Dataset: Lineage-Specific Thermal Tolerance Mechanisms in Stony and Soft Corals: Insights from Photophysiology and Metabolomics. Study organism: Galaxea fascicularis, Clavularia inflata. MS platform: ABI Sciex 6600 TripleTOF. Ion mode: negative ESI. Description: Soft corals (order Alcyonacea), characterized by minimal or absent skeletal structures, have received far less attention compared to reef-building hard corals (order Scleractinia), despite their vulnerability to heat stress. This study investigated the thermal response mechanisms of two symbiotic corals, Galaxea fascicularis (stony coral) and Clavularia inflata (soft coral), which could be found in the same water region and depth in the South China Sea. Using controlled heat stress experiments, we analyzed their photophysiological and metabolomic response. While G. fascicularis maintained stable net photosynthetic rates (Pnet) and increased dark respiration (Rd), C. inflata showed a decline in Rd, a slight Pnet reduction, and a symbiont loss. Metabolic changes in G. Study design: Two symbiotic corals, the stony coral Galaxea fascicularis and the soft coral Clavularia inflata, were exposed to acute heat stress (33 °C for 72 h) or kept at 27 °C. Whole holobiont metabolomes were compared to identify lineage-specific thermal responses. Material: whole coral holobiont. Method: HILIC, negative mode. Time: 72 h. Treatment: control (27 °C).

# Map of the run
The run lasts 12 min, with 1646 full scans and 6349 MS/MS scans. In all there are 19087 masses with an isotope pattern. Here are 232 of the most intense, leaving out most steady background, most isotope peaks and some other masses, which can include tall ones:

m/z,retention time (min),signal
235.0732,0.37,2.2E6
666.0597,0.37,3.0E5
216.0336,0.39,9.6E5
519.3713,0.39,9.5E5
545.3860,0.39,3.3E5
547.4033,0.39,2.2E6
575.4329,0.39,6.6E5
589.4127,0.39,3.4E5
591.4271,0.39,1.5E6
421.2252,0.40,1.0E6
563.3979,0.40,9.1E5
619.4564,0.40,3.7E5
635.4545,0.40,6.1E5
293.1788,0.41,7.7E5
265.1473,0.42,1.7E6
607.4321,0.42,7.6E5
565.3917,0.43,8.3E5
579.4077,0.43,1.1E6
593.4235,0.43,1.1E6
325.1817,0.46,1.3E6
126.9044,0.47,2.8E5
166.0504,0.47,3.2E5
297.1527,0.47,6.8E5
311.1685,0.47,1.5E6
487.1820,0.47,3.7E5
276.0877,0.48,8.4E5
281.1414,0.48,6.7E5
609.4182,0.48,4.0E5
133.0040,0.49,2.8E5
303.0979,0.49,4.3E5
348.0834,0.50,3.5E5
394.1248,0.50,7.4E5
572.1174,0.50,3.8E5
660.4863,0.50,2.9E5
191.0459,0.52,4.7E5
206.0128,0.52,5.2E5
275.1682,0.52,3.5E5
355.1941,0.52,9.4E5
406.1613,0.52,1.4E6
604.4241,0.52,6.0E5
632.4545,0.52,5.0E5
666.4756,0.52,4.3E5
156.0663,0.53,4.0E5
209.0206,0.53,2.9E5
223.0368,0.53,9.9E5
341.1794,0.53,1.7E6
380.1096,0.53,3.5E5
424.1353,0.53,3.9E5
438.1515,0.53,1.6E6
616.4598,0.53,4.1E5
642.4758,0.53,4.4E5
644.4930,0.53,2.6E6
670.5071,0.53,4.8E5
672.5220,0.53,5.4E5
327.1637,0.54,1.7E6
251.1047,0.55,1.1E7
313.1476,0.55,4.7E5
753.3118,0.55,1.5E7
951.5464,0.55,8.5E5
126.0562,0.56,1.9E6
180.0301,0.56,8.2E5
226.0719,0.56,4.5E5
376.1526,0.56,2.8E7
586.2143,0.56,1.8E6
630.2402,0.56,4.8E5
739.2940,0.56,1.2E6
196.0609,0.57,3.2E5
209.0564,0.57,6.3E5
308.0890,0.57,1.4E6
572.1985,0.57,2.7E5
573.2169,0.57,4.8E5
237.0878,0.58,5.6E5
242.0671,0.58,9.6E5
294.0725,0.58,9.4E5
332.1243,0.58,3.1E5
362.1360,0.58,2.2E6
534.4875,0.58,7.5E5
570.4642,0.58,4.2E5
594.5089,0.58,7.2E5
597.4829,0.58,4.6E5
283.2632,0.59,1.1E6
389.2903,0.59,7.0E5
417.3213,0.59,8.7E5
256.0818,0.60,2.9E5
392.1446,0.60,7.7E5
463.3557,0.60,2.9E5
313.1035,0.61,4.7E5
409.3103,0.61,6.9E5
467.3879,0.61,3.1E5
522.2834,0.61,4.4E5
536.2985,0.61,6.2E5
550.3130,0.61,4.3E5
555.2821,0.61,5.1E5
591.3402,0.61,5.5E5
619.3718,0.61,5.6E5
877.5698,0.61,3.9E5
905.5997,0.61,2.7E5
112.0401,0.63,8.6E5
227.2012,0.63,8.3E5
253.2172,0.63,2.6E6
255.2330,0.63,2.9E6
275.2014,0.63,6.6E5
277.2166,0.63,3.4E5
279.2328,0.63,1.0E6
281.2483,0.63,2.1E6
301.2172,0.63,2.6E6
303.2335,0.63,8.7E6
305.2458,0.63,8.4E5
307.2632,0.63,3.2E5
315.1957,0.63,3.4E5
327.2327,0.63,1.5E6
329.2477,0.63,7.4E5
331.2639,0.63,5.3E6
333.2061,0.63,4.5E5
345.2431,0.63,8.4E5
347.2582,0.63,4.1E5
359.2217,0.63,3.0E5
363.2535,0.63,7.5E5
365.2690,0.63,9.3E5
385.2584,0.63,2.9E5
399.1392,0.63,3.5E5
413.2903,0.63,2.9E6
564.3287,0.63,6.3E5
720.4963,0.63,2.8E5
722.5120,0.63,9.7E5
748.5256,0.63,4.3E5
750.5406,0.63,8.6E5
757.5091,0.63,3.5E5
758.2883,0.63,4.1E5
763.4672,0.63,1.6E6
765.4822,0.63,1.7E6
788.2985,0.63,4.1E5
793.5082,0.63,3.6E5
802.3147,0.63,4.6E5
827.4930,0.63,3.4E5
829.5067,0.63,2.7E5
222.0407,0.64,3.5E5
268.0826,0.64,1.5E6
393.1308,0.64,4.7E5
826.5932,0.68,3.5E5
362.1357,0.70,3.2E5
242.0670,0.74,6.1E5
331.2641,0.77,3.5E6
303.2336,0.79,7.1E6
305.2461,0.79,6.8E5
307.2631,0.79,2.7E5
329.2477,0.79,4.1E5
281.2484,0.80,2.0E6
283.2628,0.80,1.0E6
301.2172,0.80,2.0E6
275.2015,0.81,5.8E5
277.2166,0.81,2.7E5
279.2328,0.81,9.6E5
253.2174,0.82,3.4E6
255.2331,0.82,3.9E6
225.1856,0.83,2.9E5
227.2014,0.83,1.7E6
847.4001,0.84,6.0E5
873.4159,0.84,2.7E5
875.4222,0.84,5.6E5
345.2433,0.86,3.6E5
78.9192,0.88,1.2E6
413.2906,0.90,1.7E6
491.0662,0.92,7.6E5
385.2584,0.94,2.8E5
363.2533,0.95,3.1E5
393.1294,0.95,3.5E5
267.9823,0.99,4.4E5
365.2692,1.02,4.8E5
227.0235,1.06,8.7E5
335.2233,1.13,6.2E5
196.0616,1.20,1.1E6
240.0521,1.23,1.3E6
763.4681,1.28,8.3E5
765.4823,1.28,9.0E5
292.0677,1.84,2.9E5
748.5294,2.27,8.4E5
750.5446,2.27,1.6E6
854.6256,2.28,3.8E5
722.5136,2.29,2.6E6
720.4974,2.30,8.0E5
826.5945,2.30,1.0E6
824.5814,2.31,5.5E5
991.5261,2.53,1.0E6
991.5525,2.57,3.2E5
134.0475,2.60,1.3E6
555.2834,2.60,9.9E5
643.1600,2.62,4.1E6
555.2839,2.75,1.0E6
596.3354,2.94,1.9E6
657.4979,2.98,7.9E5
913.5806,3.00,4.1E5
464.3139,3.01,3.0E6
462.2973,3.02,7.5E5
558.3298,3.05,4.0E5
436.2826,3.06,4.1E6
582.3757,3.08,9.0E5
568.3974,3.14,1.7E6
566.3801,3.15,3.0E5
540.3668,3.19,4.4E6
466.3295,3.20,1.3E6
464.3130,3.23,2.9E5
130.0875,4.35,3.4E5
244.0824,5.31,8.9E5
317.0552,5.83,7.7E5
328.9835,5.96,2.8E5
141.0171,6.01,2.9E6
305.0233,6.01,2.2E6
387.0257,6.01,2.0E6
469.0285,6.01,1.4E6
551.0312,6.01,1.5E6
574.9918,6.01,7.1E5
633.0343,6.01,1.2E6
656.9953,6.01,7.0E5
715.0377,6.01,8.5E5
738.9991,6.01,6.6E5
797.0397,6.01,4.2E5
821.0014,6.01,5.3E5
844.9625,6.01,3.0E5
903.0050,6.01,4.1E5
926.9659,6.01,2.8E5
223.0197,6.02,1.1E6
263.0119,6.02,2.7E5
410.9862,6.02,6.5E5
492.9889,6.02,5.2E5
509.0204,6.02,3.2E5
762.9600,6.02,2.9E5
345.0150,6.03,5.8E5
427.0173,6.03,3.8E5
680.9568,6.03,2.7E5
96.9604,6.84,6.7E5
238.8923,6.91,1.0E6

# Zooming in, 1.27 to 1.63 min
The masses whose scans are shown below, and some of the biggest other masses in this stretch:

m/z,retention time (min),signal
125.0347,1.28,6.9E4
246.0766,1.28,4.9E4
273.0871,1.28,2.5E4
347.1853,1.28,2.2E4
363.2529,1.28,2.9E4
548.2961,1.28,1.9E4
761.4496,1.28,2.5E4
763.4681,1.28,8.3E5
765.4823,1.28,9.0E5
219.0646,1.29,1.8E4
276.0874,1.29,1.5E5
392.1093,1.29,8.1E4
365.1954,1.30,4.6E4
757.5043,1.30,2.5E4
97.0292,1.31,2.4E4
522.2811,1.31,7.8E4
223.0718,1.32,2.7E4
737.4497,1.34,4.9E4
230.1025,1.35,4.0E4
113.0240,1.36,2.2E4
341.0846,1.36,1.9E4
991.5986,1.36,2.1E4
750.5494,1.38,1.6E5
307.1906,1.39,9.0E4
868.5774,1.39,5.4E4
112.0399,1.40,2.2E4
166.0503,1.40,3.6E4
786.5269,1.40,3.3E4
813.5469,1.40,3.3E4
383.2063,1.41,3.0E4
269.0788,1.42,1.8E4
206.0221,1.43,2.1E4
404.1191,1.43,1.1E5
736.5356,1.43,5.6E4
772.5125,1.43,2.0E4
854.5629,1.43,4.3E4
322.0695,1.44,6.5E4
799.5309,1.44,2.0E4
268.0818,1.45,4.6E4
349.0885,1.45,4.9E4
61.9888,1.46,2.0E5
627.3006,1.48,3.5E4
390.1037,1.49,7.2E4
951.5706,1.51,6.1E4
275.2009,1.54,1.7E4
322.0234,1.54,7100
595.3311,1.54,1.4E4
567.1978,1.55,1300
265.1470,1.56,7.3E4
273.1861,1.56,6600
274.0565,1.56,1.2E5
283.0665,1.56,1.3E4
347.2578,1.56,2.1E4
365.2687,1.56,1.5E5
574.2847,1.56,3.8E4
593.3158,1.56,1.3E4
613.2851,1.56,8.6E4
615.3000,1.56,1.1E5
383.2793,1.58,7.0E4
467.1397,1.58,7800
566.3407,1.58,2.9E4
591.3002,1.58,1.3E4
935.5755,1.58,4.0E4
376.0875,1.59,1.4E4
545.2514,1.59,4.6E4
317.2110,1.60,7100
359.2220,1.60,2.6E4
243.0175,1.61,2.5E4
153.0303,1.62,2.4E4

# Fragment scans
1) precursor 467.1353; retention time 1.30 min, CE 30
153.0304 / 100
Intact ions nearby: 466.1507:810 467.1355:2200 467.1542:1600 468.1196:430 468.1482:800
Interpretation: Candidate ion formulas, none certain: C17H27N2O11S- 0.08.

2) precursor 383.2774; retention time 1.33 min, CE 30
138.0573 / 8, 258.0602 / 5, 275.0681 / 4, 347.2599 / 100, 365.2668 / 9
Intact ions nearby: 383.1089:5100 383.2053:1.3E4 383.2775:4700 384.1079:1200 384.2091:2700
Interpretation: C22H39O5-; most likely C22H40O5 as [M-H]-. No structure assigned. (p = 0.90).
Structure candidates for C22H40O5 [M-H]-, most likely first:
  CCCCC(C)(O)CC=CC1C(O)CC(=O)C1CCCCCCC(O)CO 0.07
  CCCCC(C)CC(O)CCC1C(O)CC(=O)C1CCCCCCC(=O)O (in silico) 0.04
  none of these 0.89
Peak formulas, by exact mass:
  347.2599 = C22H35O3-
  365.2668 = C22H37O4-

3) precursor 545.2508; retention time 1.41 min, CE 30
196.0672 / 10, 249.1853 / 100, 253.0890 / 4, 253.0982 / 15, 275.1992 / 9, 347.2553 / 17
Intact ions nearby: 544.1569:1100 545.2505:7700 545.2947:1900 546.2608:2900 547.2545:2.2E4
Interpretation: Likely the lipid MGMG 18:5 (C27H42O9, [M+Cl]-). Another ion of the same compound would help confirm this. (p = 0.74).
Peak formulas, by exact mass:
  249.1853 = C16H25O2-
  253.0890 = C16H13O3-
  253.0982 = C14H18ClO2-
  275.1992 = C18H27O2-
  347.2553 = C22H35O3-

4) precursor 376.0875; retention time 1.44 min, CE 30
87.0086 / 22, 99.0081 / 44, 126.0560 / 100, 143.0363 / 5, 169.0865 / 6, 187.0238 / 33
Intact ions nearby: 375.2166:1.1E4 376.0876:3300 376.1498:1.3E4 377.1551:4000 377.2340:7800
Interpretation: Candidate ion formulas, none certain: C18H18NO6S- 0.15. Low-mass fragments fit 87.0086 C3H3O3-. The spectrum may be mixed.

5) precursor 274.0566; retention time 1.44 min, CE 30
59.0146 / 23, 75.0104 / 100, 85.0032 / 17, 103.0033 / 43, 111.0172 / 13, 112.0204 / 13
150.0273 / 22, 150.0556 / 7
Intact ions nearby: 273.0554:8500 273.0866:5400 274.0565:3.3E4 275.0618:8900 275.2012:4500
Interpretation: Low-mass fragments fit 103.0033 C3H3O4-, 59.0146 C2H3O2-.

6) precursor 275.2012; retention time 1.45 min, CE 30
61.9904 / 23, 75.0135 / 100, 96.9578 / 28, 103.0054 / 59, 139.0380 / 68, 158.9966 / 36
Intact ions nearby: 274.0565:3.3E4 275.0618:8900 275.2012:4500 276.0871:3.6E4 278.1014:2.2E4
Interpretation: Best ion formula, uncertain: C18H27O2-. A better scan would help confirm this. Much of the strong signal is not assigned to this ion. The spectrum may be mixed.

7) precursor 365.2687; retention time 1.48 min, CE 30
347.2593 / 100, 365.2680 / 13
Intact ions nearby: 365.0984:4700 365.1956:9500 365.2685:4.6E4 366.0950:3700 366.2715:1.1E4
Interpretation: Comes out with scan 2, and together they fit one molecule, C22H40O5, as [M-H]- there and [M-H-H2O]- here. That would make the ion C22H37O4-.
Peak formulas, by exact mass:
  347.2593 = C22H35O3-
  365.2680 = C22H37O4- (precursor)

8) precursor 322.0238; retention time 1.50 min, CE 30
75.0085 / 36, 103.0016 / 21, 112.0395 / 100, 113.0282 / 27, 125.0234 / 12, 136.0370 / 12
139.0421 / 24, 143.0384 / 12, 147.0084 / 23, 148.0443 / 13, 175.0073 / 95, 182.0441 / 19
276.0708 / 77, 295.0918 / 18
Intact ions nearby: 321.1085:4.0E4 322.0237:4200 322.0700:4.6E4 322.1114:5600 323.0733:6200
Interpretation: Low-mass fragments fit 75.0085 C2H3O3-. The spectrum may be mixed.

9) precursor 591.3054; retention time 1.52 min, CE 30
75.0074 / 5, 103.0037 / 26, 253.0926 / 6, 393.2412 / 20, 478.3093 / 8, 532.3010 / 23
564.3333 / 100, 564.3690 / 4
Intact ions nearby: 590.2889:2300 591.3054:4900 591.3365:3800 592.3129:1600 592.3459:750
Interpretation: Low-mass fragments fit 103.0037 C3H3O4-, 75.0074 C2H3O3-. The spectrum may be mixed.

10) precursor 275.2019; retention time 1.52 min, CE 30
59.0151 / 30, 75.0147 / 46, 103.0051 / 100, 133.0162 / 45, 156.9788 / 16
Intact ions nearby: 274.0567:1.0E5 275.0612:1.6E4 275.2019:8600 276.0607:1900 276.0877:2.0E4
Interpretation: Best ion formula, uncertain: C18H27O2-. A better scan would help confirm this. Much of the strong signal is not assigned to this ion. The spectrum may be mixed.

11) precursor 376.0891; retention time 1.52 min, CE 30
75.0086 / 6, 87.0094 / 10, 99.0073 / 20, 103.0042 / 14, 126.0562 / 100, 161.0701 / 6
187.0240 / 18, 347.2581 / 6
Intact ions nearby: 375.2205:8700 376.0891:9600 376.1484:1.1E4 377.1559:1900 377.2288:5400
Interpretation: Low-mass fragments fit 103.0042 C3H3O4-, 87.0094 C3H3O3-, 75.0086 C2H3O3-. The spectrum may be mixed.

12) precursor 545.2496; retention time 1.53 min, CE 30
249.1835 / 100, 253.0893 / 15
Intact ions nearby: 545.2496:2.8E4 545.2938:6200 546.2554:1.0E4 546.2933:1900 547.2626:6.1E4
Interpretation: Likely the lipid MGMG 18:5 (C27H42O9, [M+Cl]-). Another ion of the same compound would help confirm this. (p = 0.72).
Peak formulas, by exact mass:
  249.1835 = C16H25O2-

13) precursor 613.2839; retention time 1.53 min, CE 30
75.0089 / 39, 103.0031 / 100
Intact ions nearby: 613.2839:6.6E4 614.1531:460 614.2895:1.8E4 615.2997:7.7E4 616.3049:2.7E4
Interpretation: Candidate ion formulas, none certain: C34H45O8S- 0.22. Low-mass fragments fit 103.0031 C3H3O4-, 75.0089 C2H3O3-.

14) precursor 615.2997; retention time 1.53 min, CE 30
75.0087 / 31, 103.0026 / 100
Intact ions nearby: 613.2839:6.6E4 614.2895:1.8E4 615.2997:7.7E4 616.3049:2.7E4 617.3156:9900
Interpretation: Candidate ion formulas, none certain: C30H47O13- 0.52. Assuming C30H47O13-: fragment formulas: 103.0026 C3H3O4-, 75.0087 C2H3O3-.

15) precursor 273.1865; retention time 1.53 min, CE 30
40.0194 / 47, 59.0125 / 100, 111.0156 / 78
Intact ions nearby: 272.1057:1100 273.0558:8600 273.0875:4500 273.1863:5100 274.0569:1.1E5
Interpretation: Best ion formula, uncertain: C18H25O2-. Another ion of the same compound would help confirm this. Much of the strong signal is not assigned to this ion. The spectrum may be mixed.

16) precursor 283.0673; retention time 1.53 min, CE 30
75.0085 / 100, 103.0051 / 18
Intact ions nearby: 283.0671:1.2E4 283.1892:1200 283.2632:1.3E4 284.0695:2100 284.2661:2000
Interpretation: Low-mass fragments fit 75.0085 C2H3O3-. The spectrum may be mixed.

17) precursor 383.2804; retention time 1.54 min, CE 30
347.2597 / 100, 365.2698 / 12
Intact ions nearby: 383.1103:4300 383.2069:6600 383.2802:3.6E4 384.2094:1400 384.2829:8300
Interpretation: C22H39O5-; most likely C22H40O5 as [M-H]-. No structure assigned. (p = 0.86). Class: Fatty Acyls.
Structure candidates for C22H40O5 [M-H]-, most likely first:
  CCCCC(C)CC(O)CCC1C(O)CC(=O)C1CCCCCCC(=O)O (in silico) 0.07
  CCCCC(C)(O)CC=CC1C(O)CC(=O)C1CCCCCCC(O)CO 0.03
  CCCCC(C)(C)C(O)CCC1C(O)CC(=O)C1CCCCCCC(=O)O (in silico) 0.03
  none of these 0.87
Peak formulas, by exact mass:
  347.2597 = C22H35O3-
  365.2698 = C22H37O4-

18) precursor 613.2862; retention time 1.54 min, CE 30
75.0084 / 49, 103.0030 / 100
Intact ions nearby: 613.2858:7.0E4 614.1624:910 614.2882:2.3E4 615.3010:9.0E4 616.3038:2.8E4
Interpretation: Low-mass fragments fit 103.0030 C3H3O4-, 75.0084 C2H3O3-.

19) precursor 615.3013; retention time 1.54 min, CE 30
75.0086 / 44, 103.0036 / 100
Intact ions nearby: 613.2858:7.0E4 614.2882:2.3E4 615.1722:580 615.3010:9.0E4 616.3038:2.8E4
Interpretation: Low-mass fragments fit 103.0036 C3H3O4-, 75.0086 C2H3O3-.

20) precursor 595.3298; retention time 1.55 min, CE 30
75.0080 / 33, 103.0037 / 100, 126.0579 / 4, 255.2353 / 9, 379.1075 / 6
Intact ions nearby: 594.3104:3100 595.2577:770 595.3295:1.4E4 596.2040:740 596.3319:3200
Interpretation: Low-mass fragments fit 103.0037 C3H3O4-, 75.0080 C2H3O3-.

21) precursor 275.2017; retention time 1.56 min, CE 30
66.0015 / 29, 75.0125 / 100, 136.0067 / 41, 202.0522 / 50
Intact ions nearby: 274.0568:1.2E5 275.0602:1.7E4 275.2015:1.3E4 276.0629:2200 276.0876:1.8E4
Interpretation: Best ion formula, uncertain: C18H27O2-. A better scan would help confirm this. Much of the strong signal is not assigned to this ion. The spectrum may be mixed.

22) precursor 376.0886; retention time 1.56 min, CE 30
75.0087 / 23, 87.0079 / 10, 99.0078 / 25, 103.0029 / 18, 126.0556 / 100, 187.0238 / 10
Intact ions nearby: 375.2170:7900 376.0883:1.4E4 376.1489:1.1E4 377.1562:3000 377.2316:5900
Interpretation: Candidate ion formulas, none certain: C14H18NO11- 0.63; C15H22NO6S2- 0.14. If right, neutral C14H19NO11, [M-H]-. Assuming C14H18NO11-: fragment formulas: 187.0238 C7H7O6-, 126.0556 C6H8NO2-, 103.0029 C3H3O4-, 99.0078 C4H3O3-, 87.0079 C3H3O3-, 75.0087 C2H3O3-.

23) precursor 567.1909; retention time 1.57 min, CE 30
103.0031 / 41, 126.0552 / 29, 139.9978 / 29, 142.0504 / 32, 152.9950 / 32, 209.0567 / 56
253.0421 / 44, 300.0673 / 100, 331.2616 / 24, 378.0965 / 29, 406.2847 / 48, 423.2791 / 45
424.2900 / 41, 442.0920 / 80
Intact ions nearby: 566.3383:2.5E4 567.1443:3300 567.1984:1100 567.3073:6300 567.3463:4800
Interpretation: Low-mass fragments fit 103.0031 C3H3O4-.

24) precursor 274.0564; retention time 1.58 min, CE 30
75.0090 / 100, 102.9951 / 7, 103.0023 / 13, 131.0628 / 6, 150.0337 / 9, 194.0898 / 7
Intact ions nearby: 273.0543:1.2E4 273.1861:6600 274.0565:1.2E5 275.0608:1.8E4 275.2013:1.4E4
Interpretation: Low-mass fragments fit 103.0023 C3H3O4-, 75.0090 C2H3O3-.

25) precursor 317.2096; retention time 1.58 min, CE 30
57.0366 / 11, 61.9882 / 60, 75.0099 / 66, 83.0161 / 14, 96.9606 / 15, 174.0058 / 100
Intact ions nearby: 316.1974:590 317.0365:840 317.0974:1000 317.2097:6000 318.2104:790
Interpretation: The ion is C20H29O3-. A better scan would help confirm this. Much of the strong signal is not assigned to this ion.

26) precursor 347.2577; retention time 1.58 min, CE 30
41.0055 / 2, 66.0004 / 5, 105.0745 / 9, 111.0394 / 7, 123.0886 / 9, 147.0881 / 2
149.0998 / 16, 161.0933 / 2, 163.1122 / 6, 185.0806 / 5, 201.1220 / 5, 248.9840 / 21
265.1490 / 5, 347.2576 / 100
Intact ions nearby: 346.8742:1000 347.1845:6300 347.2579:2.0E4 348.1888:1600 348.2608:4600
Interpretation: Elutes with scan 3, which has this ion among its fragments, so it may be a piece formed before the scan. Going by this scan only: Best ion formula, uncertain: C22H35O3-. A better scan would help confirm this.

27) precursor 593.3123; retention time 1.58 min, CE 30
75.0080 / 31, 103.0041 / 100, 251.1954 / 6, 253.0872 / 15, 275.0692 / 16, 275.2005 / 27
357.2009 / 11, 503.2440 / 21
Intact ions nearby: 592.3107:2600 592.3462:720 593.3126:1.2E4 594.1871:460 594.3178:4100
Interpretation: Low-mass fragments fit 103.0041 C3H3O4-, 75.0080 C2H3O3-.

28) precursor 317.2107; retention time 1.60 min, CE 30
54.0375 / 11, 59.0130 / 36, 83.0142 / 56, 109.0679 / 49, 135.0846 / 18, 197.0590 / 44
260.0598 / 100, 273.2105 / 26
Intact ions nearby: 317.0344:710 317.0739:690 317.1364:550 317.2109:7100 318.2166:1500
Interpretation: The ion is C20H29O3-. A better scan would help confirm this. Much of the strong signal is not assigned to this ion.

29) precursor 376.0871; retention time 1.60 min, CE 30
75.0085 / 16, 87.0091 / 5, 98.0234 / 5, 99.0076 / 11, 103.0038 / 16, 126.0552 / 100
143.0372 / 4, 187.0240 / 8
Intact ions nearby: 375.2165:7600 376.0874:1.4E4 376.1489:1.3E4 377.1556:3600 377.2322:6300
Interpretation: Candidate ion formulas, none certain: C14H18NO11- 0.81; C18H18NO6S- 0.10. If right, neutral C14H19NO11, [M-H]-. Assuming C14H18NO11-: assigned product ions: 187.0240 C7H7O6-, 126.0552 C6H8NO2-, 103.0038 C3H3O4-, 99.0076 C4H3O3-, 98.0234 C4H4NO2-, 87.0091 C3H3O3-, 75.0085 C2H3O3-. The spectrum may be mixed.

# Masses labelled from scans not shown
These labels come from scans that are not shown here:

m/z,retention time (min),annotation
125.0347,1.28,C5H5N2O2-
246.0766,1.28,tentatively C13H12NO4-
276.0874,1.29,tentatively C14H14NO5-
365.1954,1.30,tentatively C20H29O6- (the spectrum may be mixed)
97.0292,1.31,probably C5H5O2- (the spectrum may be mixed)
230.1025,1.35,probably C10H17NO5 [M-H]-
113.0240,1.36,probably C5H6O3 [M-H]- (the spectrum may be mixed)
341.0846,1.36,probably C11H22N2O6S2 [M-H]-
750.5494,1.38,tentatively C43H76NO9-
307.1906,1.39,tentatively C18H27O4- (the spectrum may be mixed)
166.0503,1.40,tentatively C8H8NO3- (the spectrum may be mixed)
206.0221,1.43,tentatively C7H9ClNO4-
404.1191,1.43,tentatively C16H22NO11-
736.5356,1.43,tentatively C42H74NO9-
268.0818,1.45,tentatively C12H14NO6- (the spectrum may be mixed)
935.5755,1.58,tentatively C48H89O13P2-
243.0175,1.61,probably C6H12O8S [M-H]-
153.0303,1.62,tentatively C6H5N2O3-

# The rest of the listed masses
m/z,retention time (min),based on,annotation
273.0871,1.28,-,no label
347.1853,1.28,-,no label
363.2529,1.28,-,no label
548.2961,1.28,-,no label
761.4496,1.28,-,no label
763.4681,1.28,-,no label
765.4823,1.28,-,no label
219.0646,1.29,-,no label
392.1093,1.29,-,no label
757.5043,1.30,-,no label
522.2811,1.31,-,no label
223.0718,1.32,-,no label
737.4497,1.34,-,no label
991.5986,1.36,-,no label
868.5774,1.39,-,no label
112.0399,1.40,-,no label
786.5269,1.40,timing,probably [M+Cl]- of the molecule that gives 750.5494 (tentatively C43H77NO9)
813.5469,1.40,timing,probably [M+NO3]- of the molecule that gives 750.5494 (tentatively C43H77NO9)
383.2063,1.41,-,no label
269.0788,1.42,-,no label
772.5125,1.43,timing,probably [M+Cl]- of the molecule that gives 736.5356 (tentatively C42H75NO9)
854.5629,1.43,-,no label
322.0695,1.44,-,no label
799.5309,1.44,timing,probably [M+NO3]- of the molecule that gives 736.5356 (tentatively C42H75NO9)
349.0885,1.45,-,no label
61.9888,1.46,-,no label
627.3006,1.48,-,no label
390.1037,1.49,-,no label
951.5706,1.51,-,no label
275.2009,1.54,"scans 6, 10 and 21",tentatively C18H27O2- (the spectrum may be mixed)
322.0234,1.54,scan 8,no label
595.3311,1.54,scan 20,no label
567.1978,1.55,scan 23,no label
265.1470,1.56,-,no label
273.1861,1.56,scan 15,tentatively C18H25O2- (the spectrum may be mixed)
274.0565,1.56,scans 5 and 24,no label
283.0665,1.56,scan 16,no label
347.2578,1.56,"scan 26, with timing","C22H35O3-, probably an in-source fragment of the molecule that gives 545.2514 (likely MGMG 18:5)"
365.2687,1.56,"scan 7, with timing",probably [M-H-H2O]- of the molecule that gives 383.2793 (C22H40O5)
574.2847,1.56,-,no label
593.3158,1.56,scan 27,no label
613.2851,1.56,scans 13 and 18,no label
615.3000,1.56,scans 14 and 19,no label
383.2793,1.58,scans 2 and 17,probably C22H40O5 [M-H]-
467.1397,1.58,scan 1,no label
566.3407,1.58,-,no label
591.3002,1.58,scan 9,no label
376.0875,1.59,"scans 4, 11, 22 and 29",no label
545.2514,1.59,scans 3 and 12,"likely MGMG 18:5, C27H42O9 [M+Cl]-"
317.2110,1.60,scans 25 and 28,probably C20H29O3- (the spectrum may be mixed)
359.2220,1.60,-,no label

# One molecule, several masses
- At 1.38 min, 3 masses probably come from one molecule, C43H77NO9: 750.5494 [M-H]-, 786.5269 [M+Cl]- and 813.5469 [M+NO3]-.
- At 1.43 min, 3 masses probably come from one molecule, C42H75NO9: 736.5356 [M-H]-, 772.5125 [M+Cl]- and 799.5309 [M+NO3]-.
- At 1.58 min, 2 masses probably come from one molecule, C22H40O5: 383.2793 [M-H]- and 365.2687 [M-H-H2O]-.
- At 1.59 min, 2 masses probably come from one molecule, likely MGMG 18:5 (C27H42O9): 545.2514 [M+Cl]- and 347.2578 fragment.